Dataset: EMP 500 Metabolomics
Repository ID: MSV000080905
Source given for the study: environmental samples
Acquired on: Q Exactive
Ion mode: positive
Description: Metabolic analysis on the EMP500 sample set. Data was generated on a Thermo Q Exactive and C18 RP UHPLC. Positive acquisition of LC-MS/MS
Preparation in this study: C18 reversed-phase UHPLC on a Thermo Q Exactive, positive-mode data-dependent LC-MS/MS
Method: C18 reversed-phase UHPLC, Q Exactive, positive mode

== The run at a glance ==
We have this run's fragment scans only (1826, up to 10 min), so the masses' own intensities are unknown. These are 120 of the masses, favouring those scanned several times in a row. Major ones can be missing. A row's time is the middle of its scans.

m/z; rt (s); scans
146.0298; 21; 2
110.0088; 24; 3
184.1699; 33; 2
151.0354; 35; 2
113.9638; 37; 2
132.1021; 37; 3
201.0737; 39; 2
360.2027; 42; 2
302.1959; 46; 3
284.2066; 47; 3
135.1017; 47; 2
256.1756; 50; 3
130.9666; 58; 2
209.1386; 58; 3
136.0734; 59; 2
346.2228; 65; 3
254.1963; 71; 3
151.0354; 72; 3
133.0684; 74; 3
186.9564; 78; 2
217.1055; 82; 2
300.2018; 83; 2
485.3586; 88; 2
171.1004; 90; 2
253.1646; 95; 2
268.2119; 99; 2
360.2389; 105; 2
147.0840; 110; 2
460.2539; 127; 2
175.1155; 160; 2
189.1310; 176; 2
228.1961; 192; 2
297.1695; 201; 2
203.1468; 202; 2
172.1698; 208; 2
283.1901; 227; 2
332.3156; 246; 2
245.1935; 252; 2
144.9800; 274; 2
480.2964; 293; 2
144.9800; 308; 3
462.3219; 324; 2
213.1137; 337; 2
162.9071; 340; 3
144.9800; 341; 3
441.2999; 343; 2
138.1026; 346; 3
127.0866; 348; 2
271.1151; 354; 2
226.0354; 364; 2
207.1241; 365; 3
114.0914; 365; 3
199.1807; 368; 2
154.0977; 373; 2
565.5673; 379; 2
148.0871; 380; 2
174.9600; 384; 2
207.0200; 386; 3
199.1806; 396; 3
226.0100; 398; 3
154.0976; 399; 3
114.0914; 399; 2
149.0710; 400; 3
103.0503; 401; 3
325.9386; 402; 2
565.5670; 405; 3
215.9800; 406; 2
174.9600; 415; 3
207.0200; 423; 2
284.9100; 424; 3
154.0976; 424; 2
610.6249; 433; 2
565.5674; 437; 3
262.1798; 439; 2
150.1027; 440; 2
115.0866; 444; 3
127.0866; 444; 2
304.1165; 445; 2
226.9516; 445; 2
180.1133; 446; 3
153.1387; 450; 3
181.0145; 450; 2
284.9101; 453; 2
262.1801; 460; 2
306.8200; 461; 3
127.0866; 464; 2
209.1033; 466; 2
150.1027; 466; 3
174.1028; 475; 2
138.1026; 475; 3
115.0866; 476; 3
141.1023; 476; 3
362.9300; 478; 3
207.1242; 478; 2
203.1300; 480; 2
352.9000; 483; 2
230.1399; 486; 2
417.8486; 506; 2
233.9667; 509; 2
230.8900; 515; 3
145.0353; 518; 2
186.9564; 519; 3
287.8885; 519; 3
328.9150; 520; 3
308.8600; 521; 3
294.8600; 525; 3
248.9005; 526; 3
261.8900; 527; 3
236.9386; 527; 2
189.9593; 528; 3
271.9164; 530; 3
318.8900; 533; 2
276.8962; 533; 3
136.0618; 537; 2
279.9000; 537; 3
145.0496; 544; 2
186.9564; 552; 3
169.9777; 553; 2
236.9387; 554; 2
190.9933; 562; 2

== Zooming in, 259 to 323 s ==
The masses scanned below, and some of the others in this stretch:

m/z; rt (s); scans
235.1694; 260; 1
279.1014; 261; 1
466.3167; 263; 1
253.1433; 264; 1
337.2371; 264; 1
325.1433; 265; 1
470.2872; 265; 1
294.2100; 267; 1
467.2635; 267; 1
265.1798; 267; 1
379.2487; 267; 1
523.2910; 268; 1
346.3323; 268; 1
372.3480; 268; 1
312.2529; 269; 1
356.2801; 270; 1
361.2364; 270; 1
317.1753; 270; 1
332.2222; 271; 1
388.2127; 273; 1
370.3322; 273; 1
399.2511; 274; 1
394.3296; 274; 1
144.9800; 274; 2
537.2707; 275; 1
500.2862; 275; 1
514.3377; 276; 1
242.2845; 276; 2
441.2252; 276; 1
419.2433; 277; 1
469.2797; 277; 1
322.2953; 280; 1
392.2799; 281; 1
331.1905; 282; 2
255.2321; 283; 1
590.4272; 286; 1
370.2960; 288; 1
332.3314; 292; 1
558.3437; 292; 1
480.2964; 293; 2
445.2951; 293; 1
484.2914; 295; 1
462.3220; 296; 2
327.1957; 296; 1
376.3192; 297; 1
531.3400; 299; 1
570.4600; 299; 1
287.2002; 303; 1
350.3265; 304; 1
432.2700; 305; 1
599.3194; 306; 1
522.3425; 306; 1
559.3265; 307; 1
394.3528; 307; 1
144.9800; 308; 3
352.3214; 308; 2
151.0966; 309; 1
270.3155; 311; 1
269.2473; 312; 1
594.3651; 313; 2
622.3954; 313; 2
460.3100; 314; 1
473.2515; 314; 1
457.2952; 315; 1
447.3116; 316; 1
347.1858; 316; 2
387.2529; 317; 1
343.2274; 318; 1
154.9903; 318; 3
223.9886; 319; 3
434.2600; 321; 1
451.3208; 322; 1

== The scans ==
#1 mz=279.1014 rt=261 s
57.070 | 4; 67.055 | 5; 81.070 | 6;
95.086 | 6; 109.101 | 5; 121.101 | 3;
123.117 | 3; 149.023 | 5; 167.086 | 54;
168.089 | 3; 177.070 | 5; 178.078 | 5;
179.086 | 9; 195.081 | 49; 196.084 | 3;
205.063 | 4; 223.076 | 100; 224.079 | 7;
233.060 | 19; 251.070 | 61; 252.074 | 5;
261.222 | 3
C18H15O3+; most likely C18H14O3 as [M+H]+. No structure assigned. Estimated probability 0.95.
Chance of each structure for C18H14O3 [M+H]+: 2-ethoxy-3-phenylnaphthalene-1,4-dione, CCOC1=C(c2ccccc2)C(=O)c2ccccc2C1=O: 0.34; 2-ethoxy-6-phenylnaphthalene-1,4-dione, CCOC1=CC(=O)c2cc(-c3ccccc3)ccc2C1=O: 0.12; 2-(4-ethoxyphenyl)naphthalene-1,4-dione, CCOc1ccc(C2=CC(=O)c3ccccc3C2=O)cc1: 0.05; 2-ethoxy-5-phenylnaphthalene-1,4-dione, CCOC1=CC(=O)c2c(cccc2-c2ccccc2)C1=O: 0.03; none of these: 0.46
Peaks: 251.070: C16H11O3+ (loss of C2H4); 233.060: C16H9O2+ (loss of C2H6O); 223.076: C15H11O2+ (loss of C3H4O); 195.081: C14H11O+ (loss of C4H4O2); 179.086: C14H11+; 177.070: C14H9+; 167.086: C13H11+; 149.023: C8H5O3+; 81.070: C6H9+; 67.055: C5H7+

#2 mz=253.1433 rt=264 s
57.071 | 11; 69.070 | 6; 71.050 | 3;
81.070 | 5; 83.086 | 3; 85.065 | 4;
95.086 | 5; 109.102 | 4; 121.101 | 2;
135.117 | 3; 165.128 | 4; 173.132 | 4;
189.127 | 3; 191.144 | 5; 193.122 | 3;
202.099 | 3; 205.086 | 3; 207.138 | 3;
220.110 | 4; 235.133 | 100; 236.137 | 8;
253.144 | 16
Ion formula C14H21O4+; adduct and structure open. Estimated probability 0.99.
Peaks: 253.144: C14H21O4+ precursor; 235.133: C14H19O3+ (loss of H2O); 191.144: C13H19O+ (loss of CH2O3); 95.086: C7H11+; 85.065: C5H9O+; 81.070: C6H9+; 69.070: C5H9+; 57.071: C4H9+

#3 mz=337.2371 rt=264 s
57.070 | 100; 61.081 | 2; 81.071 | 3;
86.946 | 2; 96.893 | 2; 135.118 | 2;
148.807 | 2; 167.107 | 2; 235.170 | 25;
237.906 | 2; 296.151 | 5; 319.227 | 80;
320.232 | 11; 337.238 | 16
C20H33O4+; most likely C20H32O4 as [M+H]+. No structure assigned. Estimated probability 0.97.
Peaks: 337.238: C20H33O4+ precursor; 319.227: C20H31O3+ (loss of H2O); 235.170: C15H23O2+; 57.070: C4H9+

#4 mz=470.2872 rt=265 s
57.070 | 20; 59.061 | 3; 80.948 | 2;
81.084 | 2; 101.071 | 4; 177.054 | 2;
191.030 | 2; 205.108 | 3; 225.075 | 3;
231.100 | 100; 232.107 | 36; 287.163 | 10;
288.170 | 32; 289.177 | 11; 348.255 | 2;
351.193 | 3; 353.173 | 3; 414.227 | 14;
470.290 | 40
Tentative composition C26H41NNaO5+. Another ion of the same compound would help confirm this. Estimated probability 0.90.
Peaks: 470.290: C26H41NNaO5+ precursor; 414.227: C22H33NNaO5+ (loss of C4H8); 289.177: C16H26NaO3+; 288.170: C16H25NaO3+•; 232.107: C12H17NaO3+•; 231.100: C12H16NaO3+; 57.070: C4H9+

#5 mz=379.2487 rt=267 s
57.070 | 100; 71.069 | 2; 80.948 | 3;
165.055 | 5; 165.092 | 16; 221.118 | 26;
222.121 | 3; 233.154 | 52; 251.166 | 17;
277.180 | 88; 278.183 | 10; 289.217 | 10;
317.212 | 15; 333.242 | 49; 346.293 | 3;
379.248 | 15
C22H35O5+; most likely C22H34O5 as [M+H]+. No structure assigned. Estimated probability 0.79.
Peaks: 379.248: C22H35O5+ precursor; 333.242: C21H33O3+ (loss of CH2O2); 317.212: C20H29O3+ (loss of C2H6O2); 289.217: C19H29O2+ (loss of C3H6O3); 277.180: C17H25O3+; 251.166: C15H23O3+; 233.154: C15H21O2+; 221.118: C13H17O3+; 165.092: C10H13O2+; 165.055: C9H9O3+; 57.070: C4H9+

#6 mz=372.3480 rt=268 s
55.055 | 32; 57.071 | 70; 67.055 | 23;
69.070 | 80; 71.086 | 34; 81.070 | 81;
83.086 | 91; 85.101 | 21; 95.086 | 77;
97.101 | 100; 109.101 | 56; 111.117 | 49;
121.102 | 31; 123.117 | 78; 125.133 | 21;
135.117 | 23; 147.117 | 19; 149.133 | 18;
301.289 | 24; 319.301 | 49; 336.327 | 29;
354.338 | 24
Ion formula C22H46NO3+; adduct and structure open. Estimated probability 0.99.
Peaks: 354.338: C22H44NO2+ (loss of H2O); 336.327: C22H42NO+ (loss of 2 H2O); 319.301: C22H39O+ (loss of 2 H2O + NH3); 301.289: C22H37+; 149.133: C11H17+; 147.117: C11H15+; 135.117: C10H15+; 125.133: C9H17+; 123.117: C9H15+; 121.102: C9H13+; 111.117: C8H15+; 109.101: C8H13+; 97.101: C7H13+; 95.086: C7H11+; 85.101: C6H13+; 83.086: C6H11+; 81.070: C6H9+; 71.086: C5H11+; 69.070: C5H9+; 67.055: C5H7+; 57.071: C4H9+; 55.055: C4H7+

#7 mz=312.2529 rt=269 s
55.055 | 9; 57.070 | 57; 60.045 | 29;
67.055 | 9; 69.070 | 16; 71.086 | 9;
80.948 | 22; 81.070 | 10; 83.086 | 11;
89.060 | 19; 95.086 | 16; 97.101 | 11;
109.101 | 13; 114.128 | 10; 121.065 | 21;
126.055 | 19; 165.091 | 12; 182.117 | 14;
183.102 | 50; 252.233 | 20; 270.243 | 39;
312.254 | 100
Ion formula C18H34NO3+; adduct and structure open. Estimated probability 0.99.
Peaks: 312.254: C18H34NO3+ precursor; 270.243: C16H32NO2+ (loss of C2H2O); 252.233: C16H30NO+ (loss of C2H4O2); 183.102: C10H15O3+; 182.117: C10H16NO2+; 165.091: C10H13O2+; 126.055: C6H8NO2+; 121.065: C8H9O+; 114.128: C7H16N+; 109.101: C8H13+; 97.101: C7H13+; 95.086: C7H11+; 83.086: C6H11+; 81.070: C6H9+; 71.086: C5H11+; 69.070: C5H9+; 67.055: C5H7+; 60.045: C2H6NO+; 57.070: C4H9+; 55.055: C4H7+

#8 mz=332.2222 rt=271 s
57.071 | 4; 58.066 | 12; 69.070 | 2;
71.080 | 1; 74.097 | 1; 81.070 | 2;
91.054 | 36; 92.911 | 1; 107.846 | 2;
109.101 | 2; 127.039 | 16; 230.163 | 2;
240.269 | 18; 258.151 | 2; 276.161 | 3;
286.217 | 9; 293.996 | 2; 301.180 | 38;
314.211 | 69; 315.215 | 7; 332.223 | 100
Tentative composition C20H30NO3+. Estimated probability 0.83.
Peaks: 332.223: C20H30NO3+ precursor; 314.211: C20H28NO2+ (loss of H2O); 301.180: C19H25O3+ (loss of CH5N); 286.217: C19H28NO+ (loss of CH2O2); 127.039: C6H7O3+; 91.054: C7H7+; 58.066: C3H8N+; 57.071: C4H9+

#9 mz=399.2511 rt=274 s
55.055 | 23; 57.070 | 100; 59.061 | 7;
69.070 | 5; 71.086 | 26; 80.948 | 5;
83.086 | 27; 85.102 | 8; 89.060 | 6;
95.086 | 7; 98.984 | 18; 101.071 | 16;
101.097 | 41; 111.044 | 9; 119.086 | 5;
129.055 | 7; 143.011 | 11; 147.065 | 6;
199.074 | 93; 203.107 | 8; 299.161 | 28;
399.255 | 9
Best structure, with high confidence: Tri(butoxyethyl)phosphate, CCCCOCCOP(=O)(OCCOCCCC)OCCOCCCC (C18H39O7P, [M+H]+). Estimated probability 0.93. Class: Organic phosphoric acids and derivatives.
Chance of each structure for C18H39O7P [M+H]+: Tri(butoxyethyl)phosphate, CCCCOCCOP(=O)(OCCOCCCC)OCCOCCCC: 0.93; none of these: 0.07
Peaks: 399.255: C18H40O7P+ precursor; 299.161: C12H28O6P+ (piece *OP(=O)(OCCOCCCC)OCCOCCCC); 203.107: C13H15O2+; 199.074: C6H16O5P+; 147.065: C6H11O4+; 143.011: C2H8O5P+; 129.055: C6H9O3+; 119.086: C9H11+; 111.044: C6H7O2+; 101.097: C6H13O+ (piece *CCOCCCC); 98.984: H4O4P+; 95.086: C7H11+; 89.060: C4H9O2+; 85.102: C6H13+; 83.086: C6H11+; 71.086: C5H11+; 69.070: C5H9+; 57.070: C4H9+ (piece *CCCC); 55.055: C4H7+

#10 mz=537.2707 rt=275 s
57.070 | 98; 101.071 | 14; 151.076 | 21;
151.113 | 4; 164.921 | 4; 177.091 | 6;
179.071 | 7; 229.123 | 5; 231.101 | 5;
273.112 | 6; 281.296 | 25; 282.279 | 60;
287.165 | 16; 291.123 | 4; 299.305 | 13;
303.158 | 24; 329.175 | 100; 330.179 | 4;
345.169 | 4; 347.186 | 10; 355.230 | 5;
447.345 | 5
Tentative composition C28H41O10+. Another ion of the same compound would help confirm this. Estimated probability 0.89.
Peaks: 355.230: C23H31O3+; 347.186: C20H27O5+; 345.169: C20H25O5+; 329.175: C20H25O4+; 303.158: C18H23O4+; 287.165: C18H23O3+; 273.112: C16H17O4+; 231.101: C14H15O3+; 229.123: C15H17O2+; 179.071: C10H11O3+; 177.091: C11H13O2+; 151.113: C10H15O+; 151.076: C9H11O2+; 57.070: C4H9+

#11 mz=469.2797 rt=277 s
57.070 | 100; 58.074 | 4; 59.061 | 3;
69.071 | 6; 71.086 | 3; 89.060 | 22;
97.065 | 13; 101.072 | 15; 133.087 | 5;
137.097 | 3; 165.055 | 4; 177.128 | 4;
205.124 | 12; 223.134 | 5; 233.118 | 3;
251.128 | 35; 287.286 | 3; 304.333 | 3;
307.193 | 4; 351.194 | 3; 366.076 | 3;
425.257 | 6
Tentative composition C25H41O8+. Another ion of the same compound would help confirm this. Estimated probability 0.89.
Peaks: 425.257: C23H37O7+ (loss of C2H4O); 251.128: C14H19O4+; 223.134: C13H19O3+; 205.124: C13H17O2+; 177.128: C12H17O+; 133.087: C6H13O3+; 97.065: C6H9O+; 89.060: C4H9O2+; 69.071: C5H9+; 57.070: C4H9+

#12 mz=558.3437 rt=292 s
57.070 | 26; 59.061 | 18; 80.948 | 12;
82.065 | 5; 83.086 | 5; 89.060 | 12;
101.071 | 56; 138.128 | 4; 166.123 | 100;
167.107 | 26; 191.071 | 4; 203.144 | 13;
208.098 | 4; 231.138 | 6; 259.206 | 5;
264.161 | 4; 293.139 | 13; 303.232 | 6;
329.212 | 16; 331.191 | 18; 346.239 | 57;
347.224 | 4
Fragments with one fitting formula: 101.071 C4H9N2O+, 89.060 C4H9O2+, 59.061 C2H7N2+, 57.070 C4H9+.

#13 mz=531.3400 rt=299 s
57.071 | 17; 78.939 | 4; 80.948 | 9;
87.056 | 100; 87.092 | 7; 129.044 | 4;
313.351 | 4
Fragments with one fitting formula: 87.092 C4H11N2+, 87.056 C3H7N2O+, 57.071 C4H9+.

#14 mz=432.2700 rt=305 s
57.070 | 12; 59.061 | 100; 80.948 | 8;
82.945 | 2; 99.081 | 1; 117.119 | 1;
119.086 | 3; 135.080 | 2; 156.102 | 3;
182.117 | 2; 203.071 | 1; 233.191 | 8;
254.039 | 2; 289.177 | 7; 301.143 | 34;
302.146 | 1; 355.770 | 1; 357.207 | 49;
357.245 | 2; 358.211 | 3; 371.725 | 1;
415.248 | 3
Fragments with one fitting formula: 59.061 C2H7N2+, 57.070 C4H9+. Candidate ion formulas, none certain: C20H38N3O7+, score 0.12.

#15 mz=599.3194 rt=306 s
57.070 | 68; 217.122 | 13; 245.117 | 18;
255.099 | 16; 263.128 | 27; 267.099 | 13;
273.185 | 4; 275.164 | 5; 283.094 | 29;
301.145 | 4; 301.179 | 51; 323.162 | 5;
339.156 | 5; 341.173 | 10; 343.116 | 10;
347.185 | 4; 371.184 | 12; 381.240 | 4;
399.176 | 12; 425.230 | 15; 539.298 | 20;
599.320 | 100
C32H48NaO9+; most likely C32H48O9 as [M+Na]+. No structure assigned. A better scan would help confirm this. Estimated probability 0.91.
Peaks: 599.320: C32H48NaO9+ precursor; 539.298: C30H44NaO7+ (loss of C2H4O2); 399.176: C21H28NaO6+; 381.240: C23H34NaO3+; 343.116: C17H20NaO6+; 339.156: C19H24NaO4+; 323.162: C19H24NaO3+; 301.145: C18H21O4+; 283.094: C15H16NaO4+; 273.185: C18H25O2+; 267.099: C15H16NaO3+; 255.099: C14H16NaO3+; 245.117: C15H17O3+; 217.122: C14H17O2+; 57.070: C4H9+

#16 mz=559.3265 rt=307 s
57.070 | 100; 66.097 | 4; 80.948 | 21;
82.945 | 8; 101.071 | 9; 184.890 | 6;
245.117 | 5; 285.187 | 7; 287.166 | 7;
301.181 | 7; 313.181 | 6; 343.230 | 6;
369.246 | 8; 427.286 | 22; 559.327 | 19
Tentative composition C32H47O8+. Estimated probability 0.85.
Peaks: 559.327: C32H47O8+ precursor; 427.286: C27H39O4+; 343.230: C22H31O3+; 313.181: C20H25O3+; 301.181: C19H25O3+; 287.166: C18H23O3+; 285.187: C19H25O2+; 245.117: C15H17O3+; 57.070: C4H9+

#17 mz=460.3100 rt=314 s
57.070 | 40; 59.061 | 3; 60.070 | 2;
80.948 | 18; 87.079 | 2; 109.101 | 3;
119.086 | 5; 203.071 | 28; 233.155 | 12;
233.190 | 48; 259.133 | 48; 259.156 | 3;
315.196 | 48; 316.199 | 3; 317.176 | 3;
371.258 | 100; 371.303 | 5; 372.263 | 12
Fragments with one fitting formula: 119.086 C9H11+, 57.070 C4H9+.

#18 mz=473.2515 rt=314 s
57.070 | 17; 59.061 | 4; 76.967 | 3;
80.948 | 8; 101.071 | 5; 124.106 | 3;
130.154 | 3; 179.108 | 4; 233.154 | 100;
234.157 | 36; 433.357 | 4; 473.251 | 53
C25H38NaO7+; most likely C25H38O7 as [M+Na]+. No structure assigned. Another ion of the same compound would help confirm this. Estimated probability 0.82.
Peaks: 473.251: C25H38NaO7+ precursor; 233.154: C15H21O2+; 57.070: C4H9+

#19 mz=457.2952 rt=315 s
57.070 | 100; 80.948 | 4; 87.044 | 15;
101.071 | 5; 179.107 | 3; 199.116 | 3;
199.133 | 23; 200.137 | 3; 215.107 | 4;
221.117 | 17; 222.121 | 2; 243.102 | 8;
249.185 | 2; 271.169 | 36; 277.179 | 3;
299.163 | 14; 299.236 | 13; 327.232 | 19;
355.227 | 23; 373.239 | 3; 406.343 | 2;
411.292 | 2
Tentative composition C28H41O5+. Estimated probability 0.63.
Peaks: 355.227: C23H31O3+; 327.232: C22H31O2+; 299.236: C21H31O+; 299.163: C19H23O3+; 271.169: C18H23O2+; 243.102: C15H15O3+; 221.117: C13H17O3+; 215.107: C14H15O2+; 199.133: C11H19O3+; 87.044: C4H7O2+; 57.070: C4H9+

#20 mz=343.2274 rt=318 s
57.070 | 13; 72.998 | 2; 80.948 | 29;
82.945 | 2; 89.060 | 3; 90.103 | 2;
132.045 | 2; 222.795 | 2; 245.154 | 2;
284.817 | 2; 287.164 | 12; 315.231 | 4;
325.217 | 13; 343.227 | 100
Tentative composition C22H31O3+. Estimated probability 0.69.
Peaks: 343.227: C22H31O3+ precursor; 325.217: C22H29O2+ (loss of H2O); 315.231: C21H31O2+ (loss of CO); 287.164: C18H23O3+ (loss of C4H8); 245.154: C16H21O2+ (loss of C6H10O); 57.070: C4H9+

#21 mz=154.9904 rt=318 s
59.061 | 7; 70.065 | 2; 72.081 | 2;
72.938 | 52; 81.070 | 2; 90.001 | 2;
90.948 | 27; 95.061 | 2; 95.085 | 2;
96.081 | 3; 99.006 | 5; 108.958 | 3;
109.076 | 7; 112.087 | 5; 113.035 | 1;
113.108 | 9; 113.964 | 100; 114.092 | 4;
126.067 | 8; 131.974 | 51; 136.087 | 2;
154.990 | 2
Likely inorganic or metal-containing ion. Estimated probability 0.80.

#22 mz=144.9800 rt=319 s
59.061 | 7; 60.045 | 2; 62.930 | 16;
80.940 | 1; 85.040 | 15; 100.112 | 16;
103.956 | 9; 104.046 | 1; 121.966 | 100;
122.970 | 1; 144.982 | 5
Likely inorganic or metal-containing ion. A better scan would help confirm this. Estimated probability 0.69.

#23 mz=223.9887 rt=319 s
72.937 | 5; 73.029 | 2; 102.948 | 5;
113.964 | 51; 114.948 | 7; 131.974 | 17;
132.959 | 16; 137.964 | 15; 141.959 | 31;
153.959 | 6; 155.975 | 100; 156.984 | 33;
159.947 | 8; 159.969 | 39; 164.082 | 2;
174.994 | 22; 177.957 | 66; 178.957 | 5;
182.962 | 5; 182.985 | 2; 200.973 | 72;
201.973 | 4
Likely inorganic or metal-containing ion. Estimated probability 0.80.

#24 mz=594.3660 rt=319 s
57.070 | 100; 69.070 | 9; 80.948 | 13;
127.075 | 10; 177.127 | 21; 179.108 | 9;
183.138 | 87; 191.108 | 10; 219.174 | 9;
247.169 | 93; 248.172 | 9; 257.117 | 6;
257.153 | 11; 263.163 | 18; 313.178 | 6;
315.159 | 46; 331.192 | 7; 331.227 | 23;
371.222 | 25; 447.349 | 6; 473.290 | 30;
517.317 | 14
C32H52NO9+; most likely C32H48O9 as [M+NH4]+. No structure assigned. Estimated probability 0.86.
Peaks: 517.317: C30H45O7+ (loss of C2H7NO2); 473.290: C28H41O6+; 447.349: C28H47O4+; 371.222: C23H31O4+; 331.227: C21H31O3+; 331.192: C20H27O4+; 315.159: C19H23O4+; 313.178: C20H25O3+; 263.163: C16H23O3+; 257.153: C17H21O2+; 257.117: C16H17O3+; 247.169: C16H23O2+; 219.174: C15H23O+; 191.108: C12H15O2+; 183.138: C11H19O2+; 179.108: C11H15O2+; 177.127: C12H17O+; 127.075: C7H11O2+; 69.070: C5H9+; 57.070: C4H9+

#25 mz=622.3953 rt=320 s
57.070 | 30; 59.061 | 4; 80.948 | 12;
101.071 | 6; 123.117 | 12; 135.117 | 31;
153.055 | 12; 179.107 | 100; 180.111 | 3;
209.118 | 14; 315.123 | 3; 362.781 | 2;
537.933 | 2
Fragments with one fitting formula: 153.055 C8H9O3+, 135.117 C10H15+, 123.117 C9H15+, 101.071 C4H9N2O+, 57.070 C4H9+.

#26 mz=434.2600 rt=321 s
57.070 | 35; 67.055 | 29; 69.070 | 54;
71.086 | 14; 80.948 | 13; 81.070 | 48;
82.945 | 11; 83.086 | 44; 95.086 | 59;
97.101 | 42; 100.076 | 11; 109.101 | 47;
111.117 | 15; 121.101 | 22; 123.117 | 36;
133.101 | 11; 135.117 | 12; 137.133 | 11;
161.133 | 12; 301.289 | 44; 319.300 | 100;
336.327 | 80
Fragments with one fitting formula: 161.133 C12H17+, 137.133 C10H17+, 135.117 C10H15+, 133.101 C10H13+, 123.117 C9H15+, 121.101 C9H13+, 111.117 C8H15+, 109.101 C8H13+, 97.101 C7H13+, 95.086 C7H11+, 83.086 C6H11+, 81.070 C6H9+, 71.086 C5H11+, 69.070 C5H9+, 67.055 C5H7+, 57.070 C4H9+.

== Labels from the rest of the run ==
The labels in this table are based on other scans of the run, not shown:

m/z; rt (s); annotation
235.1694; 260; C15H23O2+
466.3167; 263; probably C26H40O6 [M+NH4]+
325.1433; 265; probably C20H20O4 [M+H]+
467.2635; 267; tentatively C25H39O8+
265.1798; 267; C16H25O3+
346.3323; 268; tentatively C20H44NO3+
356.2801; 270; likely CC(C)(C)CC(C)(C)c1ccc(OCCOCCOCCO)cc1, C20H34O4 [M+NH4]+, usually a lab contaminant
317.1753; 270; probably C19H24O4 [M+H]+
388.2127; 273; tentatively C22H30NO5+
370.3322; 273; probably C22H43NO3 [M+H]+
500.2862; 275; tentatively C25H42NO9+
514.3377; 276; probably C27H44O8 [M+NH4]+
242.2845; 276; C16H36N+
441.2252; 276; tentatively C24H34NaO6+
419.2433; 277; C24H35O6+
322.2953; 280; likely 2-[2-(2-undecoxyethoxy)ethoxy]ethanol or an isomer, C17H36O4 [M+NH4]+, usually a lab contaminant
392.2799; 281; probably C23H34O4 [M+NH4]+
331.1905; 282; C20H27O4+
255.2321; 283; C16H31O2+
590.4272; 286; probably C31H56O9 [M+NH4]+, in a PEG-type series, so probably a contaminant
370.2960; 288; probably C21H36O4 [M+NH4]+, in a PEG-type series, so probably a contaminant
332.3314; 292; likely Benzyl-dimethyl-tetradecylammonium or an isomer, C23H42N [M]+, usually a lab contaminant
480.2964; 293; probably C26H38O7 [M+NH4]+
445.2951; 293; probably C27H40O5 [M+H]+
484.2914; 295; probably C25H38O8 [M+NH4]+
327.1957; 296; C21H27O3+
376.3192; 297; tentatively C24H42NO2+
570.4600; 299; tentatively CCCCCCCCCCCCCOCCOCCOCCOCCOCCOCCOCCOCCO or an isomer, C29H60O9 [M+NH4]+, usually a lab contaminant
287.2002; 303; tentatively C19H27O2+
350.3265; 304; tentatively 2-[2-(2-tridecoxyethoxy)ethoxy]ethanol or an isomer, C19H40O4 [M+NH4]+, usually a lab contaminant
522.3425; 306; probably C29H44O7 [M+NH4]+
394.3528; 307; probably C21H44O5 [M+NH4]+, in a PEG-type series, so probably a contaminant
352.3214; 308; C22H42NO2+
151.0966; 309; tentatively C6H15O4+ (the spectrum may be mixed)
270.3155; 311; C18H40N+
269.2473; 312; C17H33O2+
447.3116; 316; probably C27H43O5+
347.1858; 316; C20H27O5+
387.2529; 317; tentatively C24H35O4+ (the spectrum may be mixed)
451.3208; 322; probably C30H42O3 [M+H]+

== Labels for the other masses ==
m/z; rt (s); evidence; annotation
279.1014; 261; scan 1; probably C18H14O3 [M+H]+
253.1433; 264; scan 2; C14H21O4+
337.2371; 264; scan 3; probably C20H32O4 [M+H]+
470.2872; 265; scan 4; tentatively C26H41NNaO5+
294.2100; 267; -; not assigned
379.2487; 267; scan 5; probably C22H34O5 [M+H]+
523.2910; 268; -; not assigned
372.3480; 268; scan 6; C22H46NO3+
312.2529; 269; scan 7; C18H34NO3+
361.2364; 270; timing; probably [M+Na]+ of the molecule that gives 356.2801 (likely CC(C)(C)CC(C)(C)c1ccc(OCCOCCOCCO)cc1), usually a lab contaminant
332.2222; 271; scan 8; tentatively C20H30NO3+
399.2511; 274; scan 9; Tri(butoxyethyl)phosphate, C18H39O7P [M+H]+, usually a lab contaminant
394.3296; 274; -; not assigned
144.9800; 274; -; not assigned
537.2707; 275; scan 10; tentatively C28H41O10+
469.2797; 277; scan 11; tentatively C25H41O8+
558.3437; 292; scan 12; not assigned
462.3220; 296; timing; probably [M+NH4]+ of the molecule that gives 445.2951 (C27H40O5)
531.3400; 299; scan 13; not assigned
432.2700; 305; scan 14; not assigned
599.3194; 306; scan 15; probably C32H48O9 [M+Na]+
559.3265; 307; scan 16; tentatively C32H47O8+
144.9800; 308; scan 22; probably an inorganic or metal-containing ion
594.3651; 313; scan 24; probably C32H48O9 [M+NH4]+
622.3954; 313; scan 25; not assigned
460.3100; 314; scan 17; not assigned
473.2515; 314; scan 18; probably C25H38O7 [M+Na]+
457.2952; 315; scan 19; tentatively C28H41O5+
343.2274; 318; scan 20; tentatively C22H31O3+
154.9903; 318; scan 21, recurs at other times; probably an inorganic or metal-containing ion (perhaps background, or a peak's tail)
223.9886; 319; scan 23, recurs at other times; probably an inorganic or metal-containing ion (perhaps background, or a peak's tail)
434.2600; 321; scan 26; not assigned

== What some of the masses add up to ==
- At 270 s, 2 masses probably come from one molecule, likely CC(C)(C)CC(C)(C)c1ccc(OCCOCCOCCO)cc1 (C20H34O4), usually a lab contaminant: 356.2801 [M+NH4]+ and 361.2364 [M+Na]+.
- At 293 s, 2 masses probably come from one molecule, C27H40O5: 445.2951 [M+H]+ and 462.3220 [M+NH4]+.